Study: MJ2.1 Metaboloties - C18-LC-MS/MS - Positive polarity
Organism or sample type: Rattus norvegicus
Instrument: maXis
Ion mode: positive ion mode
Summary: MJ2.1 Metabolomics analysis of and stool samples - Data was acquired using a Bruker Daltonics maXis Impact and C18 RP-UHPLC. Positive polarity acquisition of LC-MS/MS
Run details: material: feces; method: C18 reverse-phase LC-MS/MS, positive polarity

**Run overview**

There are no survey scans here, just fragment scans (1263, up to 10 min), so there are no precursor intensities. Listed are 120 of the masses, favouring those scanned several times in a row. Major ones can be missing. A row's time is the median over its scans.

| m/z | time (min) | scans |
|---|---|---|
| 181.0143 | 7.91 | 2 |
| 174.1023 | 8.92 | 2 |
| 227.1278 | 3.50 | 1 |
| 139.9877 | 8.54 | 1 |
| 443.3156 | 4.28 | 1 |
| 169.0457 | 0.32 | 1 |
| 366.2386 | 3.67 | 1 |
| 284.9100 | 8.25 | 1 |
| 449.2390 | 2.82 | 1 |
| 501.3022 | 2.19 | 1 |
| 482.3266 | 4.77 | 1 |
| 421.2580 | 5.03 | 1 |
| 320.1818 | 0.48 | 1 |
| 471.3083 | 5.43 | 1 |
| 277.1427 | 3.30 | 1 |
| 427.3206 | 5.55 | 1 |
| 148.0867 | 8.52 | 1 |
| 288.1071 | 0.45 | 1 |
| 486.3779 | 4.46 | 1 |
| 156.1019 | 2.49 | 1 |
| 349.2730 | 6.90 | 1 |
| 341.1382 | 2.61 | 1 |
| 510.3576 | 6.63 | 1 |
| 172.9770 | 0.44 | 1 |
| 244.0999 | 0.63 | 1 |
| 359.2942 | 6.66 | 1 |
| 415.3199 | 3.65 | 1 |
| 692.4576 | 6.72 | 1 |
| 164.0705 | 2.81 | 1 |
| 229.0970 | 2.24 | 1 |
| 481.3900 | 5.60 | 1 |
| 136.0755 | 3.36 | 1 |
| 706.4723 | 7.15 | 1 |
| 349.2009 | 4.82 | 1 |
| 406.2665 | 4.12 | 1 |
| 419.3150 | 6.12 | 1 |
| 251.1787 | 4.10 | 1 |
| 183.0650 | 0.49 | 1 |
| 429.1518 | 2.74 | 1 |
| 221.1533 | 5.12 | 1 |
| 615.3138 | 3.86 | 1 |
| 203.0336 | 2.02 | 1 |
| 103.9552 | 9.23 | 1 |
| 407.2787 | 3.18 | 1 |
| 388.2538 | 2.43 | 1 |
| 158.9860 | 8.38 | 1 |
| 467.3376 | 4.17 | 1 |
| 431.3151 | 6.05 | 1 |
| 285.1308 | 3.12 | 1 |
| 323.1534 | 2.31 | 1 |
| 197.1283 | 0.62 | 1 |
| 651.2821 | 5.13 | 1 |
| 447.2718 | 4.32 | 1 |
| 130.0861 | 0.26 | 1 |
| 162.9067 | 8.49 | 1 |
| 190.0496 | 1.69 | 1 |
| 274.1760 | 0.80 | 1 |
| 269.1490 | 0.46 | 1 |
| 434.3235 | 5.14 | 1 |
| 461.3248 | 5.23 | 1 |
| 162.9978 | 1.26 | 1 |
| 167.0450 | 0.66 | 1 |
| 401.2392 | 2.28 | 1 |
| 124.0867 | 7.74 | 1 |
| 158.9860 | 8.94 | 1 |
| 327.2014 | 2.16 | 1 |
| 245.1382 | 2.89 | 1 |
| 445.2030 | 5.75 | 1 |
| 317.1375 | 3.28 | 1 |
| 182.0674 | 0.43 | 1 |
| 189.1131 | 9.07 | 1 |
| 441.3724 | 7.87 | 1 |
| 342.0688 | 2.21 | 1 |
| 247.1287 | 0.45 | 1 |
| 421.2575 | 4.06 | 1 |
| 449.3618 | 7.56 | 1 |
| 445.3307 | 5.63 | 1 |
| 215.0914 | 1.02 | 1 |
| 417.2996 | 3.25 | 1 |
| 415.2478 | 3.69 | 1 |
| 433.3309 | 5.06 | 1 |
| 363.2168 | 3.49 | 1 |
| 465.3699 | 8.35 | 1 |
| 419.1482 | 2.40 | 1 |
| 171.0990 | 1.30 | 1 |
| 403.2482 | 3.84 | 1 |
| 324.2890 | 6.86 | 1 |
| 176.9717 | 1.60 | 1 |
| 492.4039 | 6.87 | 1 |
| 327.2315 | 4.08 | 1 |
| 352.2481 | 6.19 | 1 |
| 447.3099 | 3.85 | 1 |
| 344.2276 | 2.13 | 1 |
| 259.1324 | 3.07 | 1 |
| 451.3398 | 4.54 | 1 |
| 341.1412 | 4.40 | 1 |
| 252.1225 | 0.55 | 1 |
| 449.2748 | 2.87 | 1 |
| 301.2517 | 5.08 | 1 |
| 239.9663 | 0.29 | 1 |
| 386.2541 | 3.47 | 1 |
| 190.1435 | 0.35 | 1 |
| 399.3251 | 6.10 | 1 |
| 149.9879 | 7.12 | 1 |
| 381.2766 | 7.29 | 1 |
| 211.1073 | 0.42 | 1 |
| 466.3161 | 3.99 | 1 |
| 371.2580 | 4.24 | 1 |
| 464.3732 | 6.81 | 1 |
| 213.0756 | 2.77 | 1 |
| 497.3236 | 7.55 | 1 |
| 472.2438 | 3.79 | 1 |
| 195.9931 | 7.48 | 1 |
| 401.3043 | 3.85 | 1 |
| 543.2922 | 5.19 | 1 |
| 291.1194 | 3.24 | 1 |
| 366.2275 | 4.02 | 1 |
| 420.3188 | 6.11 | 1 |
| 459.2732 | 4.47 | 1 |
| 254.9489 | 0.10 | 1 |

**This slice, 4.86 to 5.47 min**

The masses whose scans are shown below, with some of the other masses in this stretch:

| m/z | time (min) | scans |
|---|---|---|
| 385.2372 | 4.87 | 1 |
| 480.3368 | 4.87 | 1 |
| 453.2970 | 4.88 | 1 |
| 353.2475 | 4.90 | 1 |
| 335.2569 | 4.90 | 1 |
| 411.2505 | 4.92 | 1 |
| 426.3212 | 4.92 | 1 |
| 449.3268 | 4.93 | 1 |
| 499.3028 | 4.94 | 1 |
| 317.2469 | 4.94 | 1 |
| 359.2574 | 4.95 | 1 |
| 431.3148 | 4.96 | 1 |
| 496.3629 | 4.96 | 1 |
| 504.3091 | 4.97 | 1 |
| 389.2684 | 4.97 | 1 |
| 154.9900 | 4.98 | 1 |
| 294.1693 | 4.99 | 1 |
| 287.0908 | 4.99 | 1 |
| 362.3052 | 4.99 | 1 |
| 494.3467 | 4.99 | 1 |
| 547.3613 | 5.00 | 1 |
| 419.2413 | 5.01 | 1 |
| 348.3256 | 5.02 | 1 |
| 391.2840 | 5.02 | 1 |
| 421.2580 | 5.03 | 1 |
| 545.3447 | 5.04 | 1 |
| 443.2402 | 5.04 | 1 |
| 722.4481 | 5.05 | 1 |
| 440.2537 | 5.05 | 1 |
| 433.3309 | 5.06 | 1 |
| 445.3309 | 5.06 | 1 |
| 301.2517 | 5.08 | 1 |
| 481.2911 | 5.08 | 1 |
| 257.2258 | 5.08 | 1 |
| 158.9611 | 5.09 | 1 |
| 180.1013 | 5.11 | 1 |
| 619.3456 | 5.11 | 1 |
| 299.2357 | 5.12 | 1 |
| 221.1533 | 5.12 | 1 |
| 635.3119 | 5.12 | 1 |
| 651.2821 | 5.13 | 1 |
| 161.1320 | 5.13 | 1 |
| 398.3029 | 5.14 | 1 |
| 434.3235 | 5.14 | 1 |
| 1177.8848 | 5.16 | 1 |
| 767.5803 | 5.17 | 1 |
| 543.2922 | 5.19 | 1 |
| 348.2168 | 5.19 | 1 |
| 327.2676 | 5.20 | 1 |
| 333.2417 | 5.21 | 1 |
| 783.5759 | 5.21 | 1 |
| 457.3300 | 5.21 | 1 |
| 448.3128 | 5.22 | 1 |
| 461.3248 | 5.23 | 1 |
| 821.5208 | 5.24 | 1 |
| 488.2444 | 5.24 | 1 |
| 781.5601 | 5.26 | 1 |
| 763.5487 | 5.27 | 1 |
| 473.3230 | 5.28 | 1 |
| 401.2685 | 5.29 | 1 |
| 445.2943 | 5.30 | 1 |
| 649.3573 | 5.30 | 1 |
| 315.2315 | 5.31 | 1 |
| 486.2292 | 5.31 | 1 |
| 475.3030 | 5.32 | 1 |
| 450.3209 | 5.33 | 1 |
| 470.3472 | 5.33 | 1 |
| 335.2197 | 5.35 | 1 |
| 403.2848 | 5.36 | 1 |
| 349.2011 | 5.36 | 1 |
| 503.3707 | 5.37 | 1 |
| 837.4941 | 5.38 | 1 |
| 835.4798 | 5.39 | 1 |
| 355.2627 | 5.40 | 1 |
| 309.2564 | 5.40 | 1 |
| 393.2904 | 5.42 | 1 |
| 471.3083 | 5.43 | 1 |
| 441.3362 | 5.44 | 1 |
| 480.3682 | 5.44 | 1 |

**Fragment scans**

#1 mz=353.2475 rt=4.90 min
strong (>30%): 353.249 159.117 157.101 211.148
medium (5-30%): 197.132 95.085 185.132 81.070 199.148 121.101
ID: The ion is C24H33O2+. Estimated probability 0.99. Class: Steroids and steroid derivatives.
Peaks: m/z 353.249 precursor; m/z 211.148 C16H19+ loss of C8H14O2; m/z 199.148 C15H19+ loss of C9H14O2; m/z 197.132 C15H17+ loss of C9H16O2; m/z 185.132 C14H17+ loss of C10H16O2; m/z 159.117 C12H15+ loss of C12H18O2; m/z 157.101 C12H13+ loss of C12H20O2; m/z 121.101 C9H13+; m/z 95.085 C7H11+; m/z 81.070 C6H9+

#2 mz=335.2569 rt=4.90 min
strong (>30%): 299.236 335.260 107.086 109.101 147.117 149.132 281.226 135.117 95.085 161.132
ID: [M+H]+ of C21H34O3. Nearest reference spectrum 11-Keto-pregnanediol, CC(O)C1CCC2C3CCC4CC(O)CCC4(C)C3C(=O)CC12C; the fit is partial, so an isomer is as likely.
Peaks: m/z 335.260 precursor; m/z 299.236 C21H31O+ loss of 2 H2O; m/z 281.226 C21H29+ loss of 3 H2O; m/z 161.132 C12H17+ loss of C9H18O3; m/z 149.132 C11H17+ loss of C10H18O3; m/z 147.117 C11H15+ loss of C10H20O3; m/z 135.117 C10H15+; m/z 109.101 C8H13+; m/z 107.086 C8H11+; m/z 95.085 C7H11+

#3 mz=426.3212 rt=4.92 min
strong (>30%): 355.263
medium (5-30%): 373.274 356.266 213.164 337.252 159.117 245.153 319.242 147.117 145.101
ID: Level 2: cholic acid | C24H40O5 | [M+NH4]+ | CC(CCC(=O)O)C1CCC2C3C(O)CC4CC(O)CCC4(C)C3CC(O)C12C. Compound class: Lipids and lipid-like molecules > Steroids and steroid derivatives.
Peaks: m/z 373.274 C24H37O3+ loss of 2 H2O + NH3; m/z 355.263 C24H35O2+; m/z 337.252 C24H33O+; m/z 213.164 C16H21+; m/z 159.117 C12H15+; m/z 147.117 C11H15+; m/z 145.101 C11H13+

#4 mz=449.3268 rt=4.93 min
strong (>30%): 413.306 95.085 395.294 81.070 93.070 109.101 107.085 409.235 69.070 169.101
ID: The ion is C27H45O5+. Estimated probability 1.00. Class: Steroids and steroid derivatives.
Possible structures for C27H44O5 [M+H]+ (probability): 22-Deoxyecdysone, CC(CCCC(C)(C)O)C1CCC2(O)C3=CC(=O)C4CC(O)C(O)CC4(C)C3CCC12C 0.10; none of these 0.90
Peaks: m/z 413.306 C27H41O3+ loss of 2 H2O; m/z 395.294 C27H39O2+ loss of 3 H2O; m/z 169.101 C13H13+; m/z 109.101 C8H13+; m/z 107.085 C8H11+; m/z 95.085 C7H11+; m/z 93.070 C7H9+; m/z 81.070 C6H9+; m/z 69.070 C5H9+

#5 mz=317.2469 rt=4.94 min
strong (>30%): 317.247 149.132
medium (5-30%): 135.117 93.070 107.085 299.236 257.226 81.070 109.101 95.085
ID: Comes out with scan 2, and the two masses fit one molecule, C21H34O3, as [M+H]+ there and [M+H-H2O]+ here. So this ion is probably C21H33O2+.
Peaks: m/z 317.247 precursor; m/z 299.236 C21H31O+ loss of H2O; m/z 257.226 C19H29+ loss of C2H4O2; m/z 149.132 C11H17+ loss of C10H16O2; m/z 135.117 C10H15+ loss of C11H18O2; m/z 109.101 C8H13+; m/z 107.085 C8H11+; m/z 95.085 C7H11+; m/z 93.070 C7H9+; m/z 81.070 C6H9+

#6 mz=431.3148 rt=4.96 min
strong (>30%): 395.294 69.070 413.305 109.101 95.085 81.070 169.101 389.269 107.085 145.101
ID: The ion is C27H43O4+. Estimated probability 1.00. Class: Steroids and steroid derivatives.
Peaks: m/z 413.305 C27H41O3+ loss of H2O; m/z 395.294 C27H39O2+ loss of 2 H2O; m/z 389.269 C24H37O4+ loss of C3H6; m/z 169.101 C13H13+; m/z 145.101 C11H13+; m/z 109.101 C8H13+; m/z 107.085 C8H11+; m/z 95.085 C7H11+; m/z 81.070 C6H9+; m/z 69.070 C5H9+

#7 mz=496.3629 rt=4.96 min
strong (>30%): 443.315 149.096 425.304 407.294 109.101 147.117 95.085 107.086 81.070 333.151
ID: Ion C28H50NO6+, likely [M+NH4]+ of C28H46O6; structure open. Estimated probability 0.94.
Possible structures for C28H46O6 [M+NH4]+ (probability): CC(CC=CC(CO)CC(=O)O)C1CCC2C3C(O)CC4CC(O)CCC4(C)C3CC(O)C12C 0.14; CCC1C(O)C2C(CC(O)C3(C)C(C(C)CC4(C(=O)O)CC4O)CCC23)C2(C)CCC(O)CC12 0.06; none of these 0.80
Peaks: m/z 443.315 C28H43O4+ loss of 2 H2O + NH3; m/z 425.304 C28H41O3+; m/z 407.294 C28H39O2+; m/z 149.096 C10H13O+; m/z 147.117 C11H15+; m/z 109.101 C8H13+; m/z 107.086 C8H11+; m/z 95.085 C7H11+; m/z 81.070 C6H9+

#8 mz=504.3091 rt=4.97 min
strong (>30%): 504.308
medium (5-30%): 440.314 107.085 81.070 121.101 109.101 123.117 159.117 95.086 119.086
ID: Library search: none. Formula: undetermined. Fragments with one fitting formula: 159.117 C12H15+, 123.117 C9H15+, 121.101 C9H13+, 119.086 C9H11+, 109.101 C8H13+, 107.085 C8H11+, 95.086 C7H11+, 81.070 C6H9+.

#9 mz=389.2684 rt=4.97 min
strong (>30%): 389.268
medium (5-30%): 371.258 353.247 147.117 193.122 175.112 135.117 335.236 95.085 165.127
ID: The ion is C24H37O4+. Estimated probability 1.00.
Peaks: m/z 389.268 precursor; m/z 371.258 C24H35O3+ loss of H2O; m/z 353.247 C24H33O2+ loss of 2 H2O; m/z 335.236 C24H31O+ loss of 3 H2O; m/z 193.122 C12H17O2+ loss of C12H20O2; m/z 175.112 C12H15O+; m/z 165.127 C11H17O+; m/z 147.117 C11H15+; m/z 135.117 C10H15+; m/z 95.085 C7H11+

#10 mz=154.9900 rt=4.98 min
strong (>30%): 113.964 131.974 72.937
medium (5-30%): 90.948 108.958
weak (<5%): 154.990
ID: Likely inorganic or metal-containing ion. Estimated probability 0.80.

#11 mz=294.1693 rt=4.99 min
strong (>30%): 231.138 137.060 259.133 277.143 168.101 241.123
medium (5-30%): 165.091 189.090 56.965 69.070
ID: The ion is C16H24NO4+. Estimated probability 1.00.
Peaks: m/z 277.143 C16H21O4+ loss of NH3; m/z 259.133 C16H19O3+ loss of H2O + NH3; m/z 231.138 C15H19O2+ loss of CH5NO2; m/z 189.090 C12H13O2+ loss of C4H11NO2; m/z 168.101 C9H14NO2+ loss of C7H10O2; m/z 165.091 C10H13O2+ loss of C6H11NO2; m/z 137.060 C8H9O2+ loss of C8H15NO2; m/z 69.070 C5H9+

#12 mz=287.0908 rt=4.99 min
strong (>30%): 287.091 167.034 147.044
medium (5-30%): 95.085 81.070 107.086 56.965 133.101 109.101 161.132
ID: [M+H]+ of C16H14O5; a weak lead is Sakuranetin, COc1cc(O)c2c(c1)OC(c1ccc(O)cc1)CC2=O or something close to it. Estimated probability 0.51.
Possible structures for C16H14O5 [M+H]+ (probability): Sakuranetin, COc1cc(O)c2c(c1)OC(c1ccc(O)cc1)CC2=O 0.27; Poriol, Cc1c(O)cc2c(c1O)C(=O)CC(c1ccc(O)cc1)O2 0.03; none of these 0.70
Peaks: m/z 287.091 precursor; m/z 167.034 C8H7O4+ loss of C8H8O; m/z 147.044 C9H7O2+ loss of C7H8O3; m/z 107.086 C8H11+ loss of C8H4O5; m/z 81.070 C6H9+

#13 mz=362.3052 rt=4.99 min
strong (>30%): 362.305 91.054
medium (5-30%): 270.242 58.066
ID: The ion is C23H40NO2+. Estimated probability 1.00. Class: Benzene and substituted derivatives.
Peaks: m/z 362.305 precursor; m/z 270.242 C16H32NO2+ loss of C7H8; m/z 91.054 C7H7+; m/z 58.066 C3H8N+

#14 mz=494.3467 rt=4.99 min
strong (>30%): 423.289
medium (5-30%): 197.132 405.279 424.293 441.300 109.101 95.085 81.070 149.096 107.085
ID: Ion C28H48NO6+, likely [M+NH4]+ of C28H44O6; structure open. Estimated probability 0.93.
Peaks: m/z 441.300 C28H41O4+ loss of 2 H2O + NH3; m/z 423.289 C28H39O3+; m/z 405.279 C28H37O2+; m/z 197.132 C15H17+; m/z 149.096 C10H13O+; m/z 109.101 C8H13+; m/z 107.085 C8H11+; m/z 95.085 C7H11+; m/z 81.070 C6H9+

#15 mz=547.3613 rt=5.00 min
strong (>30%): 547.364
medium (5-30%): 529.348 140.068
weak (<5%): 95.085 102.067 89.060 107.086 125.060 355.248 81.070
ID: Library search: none. Formula: undetermined. Fragments with one fitting formula: 125.060 C7H9O2+, 107.086 C8H11+, 95.085 C7H11+, 89.060 C4H9O2+, 81.070 C6H9+. Commonly read as 89.060 (polyethylene glycol unit), though other structures fit.

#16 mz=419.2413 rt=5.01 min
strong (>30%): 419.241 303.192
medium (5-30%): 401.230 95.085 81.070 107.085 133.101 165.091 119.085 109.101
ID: Ion C22H36NaO6+, likely [M+Na]+ of C22H36O6; structure open. Estimated probability 0.93.
Peaks: m/z 419.241 precursor; m/z 401.230 C22H34NaO5+ loss of H2O; m/z 303.192 C17H28NaO3+ loss of C5H8O3; m/z 165.091 C10H13O2+; m/z 133.101 C10H13+; m/z 119.085 C9H11+; m/z 109.101 C8H13+; m/z 107.085 C8H11+; m/z 95.085 C7H11+; m/z 81.070 C6H9+

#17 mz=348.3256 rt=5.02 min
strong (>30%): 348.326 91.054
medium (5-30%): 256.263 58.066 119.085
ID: The ion is C23H42NO+. Estimated probability 1.00. Class: Benzene and substituted derivatives.
Peaks: m/z 348.326 precursor; m/z 256.263 C16H34NO+ loss of C7H8; m/z 119.085 C9H11+; m/z 91.054 C7H7+; m/z 58.066 C3H8N+

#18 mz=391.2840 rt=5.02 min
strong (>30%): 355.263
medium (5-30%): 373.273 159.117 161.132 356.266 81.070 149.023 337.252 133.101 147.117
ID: [M+H-H2O]+ of C24H40O5; probably cholic acid, CC(CCC(=O)O)C1CCC2C3C(O)CC4CC(O)CCC4(C)C3CC(O)C12C or a near isomer. Estimated probability 0.75. Class: Steroids and steroid derivatives.
Possible structures (probability): cholic acid, CC(CCC(=O)O)C1CCC2C3C(O)CC4CC(O)CCC4(C)C3CC(O)C12C as [M+H-H2O]+ 0.25; CC(CCC(=O)O)C1CCC2C3CCC4CC(O)CCC4(C)C34OC4CC12C as [M+H]+ 0.04; 3beta-Hydroxy-11-oxo-5beta-cholan-24-oic Acid, CC(CCC(=O)O)C1CCC2C3CCC4CC(O)CCC4(C)C3C(=O)CC12C as [M+H]+ 0.04; CC(CCC(=O)O)C1CCC2C3C(O)CC4CC(O)CCC4(C)C3C(O)CC12C as [M+H-H2O]+ 0.04; 3alpha,12alpha,15alpha-Trihydroxy-5beta-cholan-24-oic Acid, CC(CCC(=O)O)C1CC(O)C2C3CCC4CC(O)CCC4(C)C3CC(O)C12C as [M+H-H2O]+ 0.04; none of these 0.59
Peaks: m/z 373.273 C24H37O3+ loss of H2O; m/z 355.263 C24H35O2+ loss of 2 H2O; m/z 337.252 C24H33O+ loss of 3 H2O; m/z 161.132 C12H17+; m/z 159.117 C12H15+; m/z 149.023 C8H5O3+; m/z 147.117 C11H15+; m/z 133.101 C10H13+; m/z 81.070 C6H9+

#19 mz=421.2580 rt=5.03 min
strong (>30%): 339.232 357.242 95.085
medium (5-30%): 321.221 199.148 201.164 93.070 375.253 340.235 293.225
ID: The ion is C24H37O6+. Estimated probability 1.00. Class: Steroids and steroid derivatives.
Peaks: m/z 375.253 C23H35O4+ loss of CH2O2; m/z 357.242 C23H33O3+ loss of CH2O2 + H2O; m/z 339.232 C23H31O2+; m/z 321.221 C23H29O+; m/z 201.164 C15H21+; m/z 199.148 C15H19+; m/z 95.085 C7H11+; m/z 93.070 C7H9+

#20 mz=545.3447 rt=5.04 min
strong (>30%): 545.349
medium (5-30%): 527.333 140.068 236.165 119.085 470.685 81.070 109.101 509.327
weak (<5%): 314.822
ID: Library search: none. Formula: undetermined. Fragments with one fitting formula: 109.101 C8H13+, 81.070 C6H9+.

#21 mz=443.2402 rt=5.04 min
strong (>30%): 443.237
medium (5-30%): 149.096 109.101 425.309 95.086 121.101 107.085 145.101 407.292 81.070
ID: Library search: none. Formula: undetermined. Fragments with one fitting formula: 149.096 C10H13O+, 145.101 C11H13+, 121.101 C9H13+, 109.101 C8H13+, 107.085 C8H11+, 95.086 C7H11+, 81.070 C6H9+.

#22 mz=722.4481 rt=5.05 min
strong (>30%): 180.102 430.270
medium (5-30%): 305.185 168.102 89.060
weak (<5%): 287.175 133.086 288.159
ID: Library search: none. Formula: undetermined. Fragments with one fitting formula: 168.102 C9H14NO2+, 89.060 C4H9O2+.

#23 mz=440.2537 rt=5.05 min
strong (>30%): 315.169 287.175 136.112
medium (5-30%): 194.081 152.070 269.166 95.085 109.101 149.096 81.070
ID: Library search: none. Formula candidates: C25H34N3O4+, score 0.62. If right, neutral C25H33N3O4, [M+H]+. If C25H34N3O4+: fragments: 315.169 C18H23N2O3+, 287.175 C17H23N2O2+, 194.081 C10H12NO3+, 152.070 C8H10NO2+, 149.096 C10H13O+, 136.112 C9H14N+, 109.101 C8H13+, 95.085 C7H11+, 81.070 C6H9+.

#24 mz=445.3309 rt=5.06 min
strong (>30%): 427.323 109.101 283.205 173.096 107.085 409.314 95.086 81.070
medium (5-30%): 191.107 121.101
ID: The ion is C28H45O4+. Estimated probability 1.00. Class: Steroids and steroid derivatives.
Peaks: m/z 283.205 C20H27O+ loss of C8H18O3; m/z 191.107 C12H15O2+; m/z 173.096 C12H13O+; m/z 121.101 C9H13+; m/z 109.101 C8H13+; m/z 107.085 C8H11+; m/z 95.086 C7H11+; m/z 81.070 C6H9+

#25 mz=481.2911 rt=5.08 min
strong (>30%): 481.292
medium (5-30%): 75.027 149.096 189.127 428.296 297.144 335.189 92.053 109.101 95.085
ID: Ion formula probably C28H42NaO5+. This ion alone may not settle the call. Estimated probability 0.86.
Peaks: m/z 481.292 precursor; m/z 189.127 C13H17O+; m/z 149.096 C10H13O+; m/z 109.101 C8H13+; m/z 95.085 C7H11+

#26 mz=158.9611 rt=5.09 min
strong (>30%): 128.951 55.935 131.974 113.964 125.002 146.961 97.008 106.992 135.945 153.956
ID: Likely inorganic or metal-containing ion. Estimated probability 0.80.

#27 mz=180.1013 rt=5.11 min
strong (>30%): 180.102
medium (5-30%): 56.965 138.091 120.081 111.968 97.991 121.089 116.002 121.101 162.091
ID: The ion is C10H14NO2+.

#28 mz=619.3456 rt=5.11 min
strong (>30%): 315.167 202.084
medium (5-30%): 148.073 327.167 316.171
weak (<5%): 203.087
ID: Likely Stercobilinogen, CCC1C(=O)NC(Cc2[nH]c(Cc3[nH]c(CC4NC(=O)C(C)C4CC)c(C)c3CCC(=O)O)c(CCC(=O)O)c2C)C1C (C33H48N4O6, [M+Na]+). Estimated probability 0.77.
Possible structures for C33H48N4O6 [M+Na]+ (probability): Stercobilinogen, CCC1C(=O)NC(Cc2[nH]c(Cc3[nH]c(CC4NC(=O)C(C)C4CC)c(C)c3CCC(=O)O)c(CCC(=O)O)c2C)C1C 0.77; none of these 0.23
Peaks: m/z 202.084 C10H13NNaO2+; m/z 148.073 C7H11NNaO+

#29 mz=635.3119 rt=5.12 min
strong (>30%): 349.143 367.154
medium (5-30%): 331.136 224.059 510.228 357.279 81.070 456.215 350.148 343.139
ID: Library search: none. Formula: undetermined. Fragments with one fitting formula: 81.070 C6H9+.

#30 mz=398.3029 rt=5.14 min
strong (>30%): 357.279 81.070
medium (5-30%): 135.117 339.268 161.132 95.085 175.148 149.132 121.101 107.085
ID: Ion formula probably C26H40NO2+. Estimated probability 0.65.
Possible structures for C26H43NO4 [M+H-2H2O]+ (probability): CC(=O)NC1CC2CC(O)CCC2(C)C2CCC3(C)C(C(C)CCC(=O)O)CCC3C12 0.10; CC(=O)NC1CCC2(C)C(C1)CC(O)C1C2CCC2(C)C(C(C)CCC(=O)O)CCC12 (in silico) 0.07; none of these 0.83
Peaks: m/z 357.279 C24H37O2+ loss of C2H3N; m/z 339.268 C24H35O+ loss of C2H5NO; m/z 175.148 C13H19+; m/z 161.132 C12H17+; m/z 149.132 C11H17+; m/z 135.117 C10H15+; m/z 121.101 C9H13+; m/z 107.085 C8H11+; m/z 95.085 C7H11+; m/z 81.070 C6H9+

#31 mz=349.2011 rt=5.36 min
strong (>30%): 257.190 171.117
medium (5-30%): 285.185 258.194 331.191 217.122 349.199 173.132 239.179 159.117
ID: Ion C20H29O5+, likely [M+H]+ of C20H28O5; structure open. Estimated probability 0.94.
Possible structures for C20H28O5 [M+H]+ (probability): Gibberellin A14, C=C1CC23CC1CCC2C1(C)CCC(O)C(C)(C(=O)O)C1C3C(=O)O 0.31; none of these 0.69
Peaks: m/z 349.199 precursor; m/z 331.191 C20H27O4+ loss of H2O; m/z 285.185 C19H25O2+ loss of CH2O2 + H2O; m/z 257.190 C18H25O+ loss of C2H4O4; m/z 239.179 C18H23+ loss of C2H6O5; m/z 217.122 C14H17O2+ loss of C6H12O3; m/z 173.132 C13H17+ loss of C7H12O5; m/z 171.117 C13H15+ loss of C7H14O5; m/z 159.117 C12H15+ loss of C8H14O5

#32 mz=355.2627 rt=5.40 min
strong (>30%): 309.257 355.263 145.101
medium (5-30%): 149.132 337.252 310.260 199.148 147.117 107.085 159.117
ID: Neutral formula C24H38O4 ([M+H-2H2O]+); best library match 12-Ketolithocholic acid, SMILES C12(C)C(=O)CC3C(CCC4CC(O)CCC43C)C1CCC2C(C)CCC(=O)O. (Lipids and lipid-like molecules > Steroids and steroid derivatives).
Peaks: m/z 355.263 precursor; m/z 337.252 C24H33O+ loss of H2O; m/z 309.257 C23H33+ loss of CH2O2; m/z 199.148 C15H19+ loss of C9H16O2; m/z 159.117 C12H15+ loss of C12H20O2; m/z 149.132 C11H17+; m/z 147.117 C11H15+; m/z 145.101 C11H13+; m/z 107.085 C8H11+

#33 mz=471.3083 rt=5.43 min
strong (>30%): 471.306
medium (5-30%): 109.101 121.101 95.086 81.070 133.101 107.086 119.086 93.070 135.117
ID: Ion formula probably C27H44NaO5+. This ion alone may not settle the call. Estimated probability 0.66.
Peaks: m/z 471.306 precursor; m/z 135.117 C10H15+; m/z 133.101 C10H13+; m/z 121.101 C9H13+; m/z 119.086 C9H11+; m/z 109.101 C8H13+; m/z 107.086 C8H11+; m/z 95.086 C7H11+; m/z 93.070 C7H9+; m/z 81.070 C6H9+

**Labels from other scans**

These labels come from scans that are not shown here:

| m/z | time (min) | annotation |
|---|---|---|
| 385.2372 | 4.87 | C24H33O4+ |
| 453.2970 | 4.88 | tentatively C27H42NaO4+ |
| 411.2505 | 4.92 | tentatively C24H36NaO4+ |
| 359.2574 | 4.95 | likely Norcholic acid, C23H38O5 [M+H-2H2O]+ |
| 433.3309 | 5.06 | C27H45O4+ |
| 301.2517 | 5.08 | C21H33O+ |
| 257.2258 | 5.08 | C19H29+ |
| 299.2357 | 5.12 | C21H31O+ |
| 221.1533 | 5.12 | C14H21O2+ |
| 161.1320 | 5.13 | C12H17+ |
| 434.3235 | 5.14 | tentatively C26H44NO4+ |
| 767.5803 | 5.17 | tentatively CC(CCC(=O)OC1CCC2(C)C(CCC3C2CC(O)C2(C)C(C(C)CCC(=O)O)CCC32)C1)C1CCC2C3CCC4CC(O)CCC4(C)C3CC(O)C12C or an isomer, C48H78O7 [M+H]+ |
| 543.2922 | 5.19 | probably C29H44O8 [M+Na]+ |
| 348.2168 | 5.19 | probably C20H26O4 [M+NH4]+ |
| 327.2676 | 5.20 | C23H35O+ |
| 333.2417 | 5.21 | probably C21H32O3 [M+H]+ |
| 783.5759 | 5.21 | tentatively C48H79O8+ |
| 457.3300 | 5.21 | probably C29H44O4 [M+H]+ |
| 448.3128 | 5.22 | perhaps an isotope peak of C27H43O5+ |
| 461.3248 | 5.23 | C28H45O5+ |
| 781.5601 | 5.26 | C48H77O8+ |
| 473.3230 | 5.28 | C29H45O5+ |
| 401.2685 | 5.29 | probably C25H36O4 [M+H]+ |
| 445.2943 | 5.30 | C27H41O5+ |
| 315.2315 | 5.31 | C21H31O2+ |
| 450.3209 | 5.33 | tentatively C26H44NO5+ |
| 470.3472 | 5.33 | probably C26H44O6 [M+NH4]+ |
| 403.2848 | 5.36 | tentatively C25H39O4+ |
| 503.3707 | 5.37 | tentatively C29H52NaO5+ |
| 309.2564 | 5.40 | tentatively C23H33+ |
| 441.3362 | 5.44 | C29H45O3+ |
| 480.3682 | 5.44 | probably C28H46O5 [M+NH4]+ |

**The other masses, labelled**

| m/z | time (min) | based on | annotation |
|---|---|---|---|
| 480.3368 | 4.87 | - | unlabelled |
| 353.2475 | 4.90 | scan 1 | C24H33O2+ |
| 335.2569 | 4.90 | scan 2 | tentatively 11-Keto-pregnanediol or an isomer, C21H34O3 [M+H]+ |
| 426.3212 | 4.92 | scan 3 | putatively cholic acid, C24H40O5 [M+NH4]+ |
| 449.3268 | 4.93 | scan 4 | C27H45O5+ |
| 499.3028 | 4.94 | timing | probably [M+Na]+ of the molecule that gives 494.3467 (C28H44O6) |
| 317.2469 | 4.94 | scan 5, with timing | probably [M+H-H2O]+ of the molecule that gives 335.2569 (tentatively 11-Keto-pregnanediol or an isomer) |
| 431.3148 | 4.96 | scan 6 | C27H43O4+ |
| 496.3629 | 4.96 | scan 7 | probably C28H46O6 [M+NH4]+ |
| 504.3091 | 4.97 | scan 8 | unlabelled |
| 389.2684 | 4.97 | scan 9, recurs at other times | C24H37O4+ (perhaps background, or a peak's tail) |
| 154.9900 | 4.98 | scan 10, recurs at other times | probably an inorganic or metal-containing ion (perhaps background, or a peak's tail) |
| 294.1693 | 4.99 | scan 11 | C16H24NO4+ |
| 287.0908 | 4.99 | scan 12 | tentatively Sakuranetin or an isomer, C16H14O5 [M+H]+ |
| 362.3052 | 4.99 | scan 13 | C23H40NO2+ |
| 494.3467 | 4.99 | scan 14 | probably C28H44O6 [M+NH4]+ |
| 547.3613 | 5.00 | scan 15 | unlabelled |
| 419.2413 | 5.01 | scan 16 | probably C22H36O6 [M+Na]+ |
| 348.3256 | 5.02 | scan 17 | C23H42NO+ |
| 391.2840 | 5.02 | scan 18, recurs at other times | likely cholic acid or an isomer, C24H40O5 [M+H-H2O]+ (perhaps background, or a peak's tail) |
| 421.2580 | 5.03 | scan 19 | C24H37O6+ |
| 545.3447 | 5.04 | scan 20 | unlabelled |
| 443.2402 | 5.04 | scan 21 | unlabelled |
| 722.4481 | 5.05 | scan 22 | unlabelled |
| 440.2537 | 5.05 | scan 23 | unlabelled |
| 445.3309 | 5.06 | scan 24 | C28H45O4+ |
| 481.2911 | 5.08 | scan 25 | tentatively C28H42NaO5+ |
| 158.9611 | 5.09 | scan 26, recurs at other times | probably an inorganic or metal-containing ion (perhaps background, or a peak's tail) |
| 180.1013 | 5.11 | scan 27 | probably C10H14NO2+ |
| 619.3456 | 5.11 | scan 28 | likely Stercobilinogen, C33H48N4O6 [M+Na]+ |
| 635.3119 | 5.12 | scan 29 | unlabelled |
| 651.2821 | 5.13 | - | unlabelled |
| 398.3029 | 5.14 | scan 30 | tentatively C26H40NO2+ |
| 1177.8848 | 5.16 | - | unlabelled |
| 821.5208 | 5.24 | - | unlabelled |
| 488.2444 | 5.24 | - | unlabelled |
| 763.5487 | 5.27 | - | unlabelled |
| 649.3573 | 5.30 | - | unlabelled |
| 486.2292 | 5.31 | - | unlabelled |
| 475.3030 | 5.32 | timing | probably [M+Na]+ of the molecule that gives 470.3472 (C26H44O6) |
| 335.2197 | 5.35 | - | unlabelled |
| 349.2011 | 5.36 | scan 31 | probably C20H28O5 [M+H]+ |
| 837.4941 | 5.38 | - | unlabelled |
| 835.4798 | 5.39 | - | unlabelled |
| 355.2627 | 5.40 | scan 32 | putatively 12-Ketolithocholic acid, C24H38O4 [M+H-2H2O]+ |
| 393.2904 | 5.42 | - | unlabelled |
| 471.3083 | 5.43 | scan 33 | tentatively C27H44NaO5+ |

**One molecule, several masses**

- At 4.90 min, 2 masses probably come from one molecule, tentatively 11-Keto-pregnanediol or an isomer (C21H34O3): 335.2569 [M+H]+ and 317.2469 [M+H-H2O]+.
- At 4.99 min, 2 masses probably come from one molecule, C28H44O6: 494.3467 [M+NH4]+ and 499.3028 [M+Na]+.
- At 5.33 min, 2 masses probably come from one molecule, C26H44O6: 470.3472 [M+NH4]+ and 475.3030 [M+Na]+.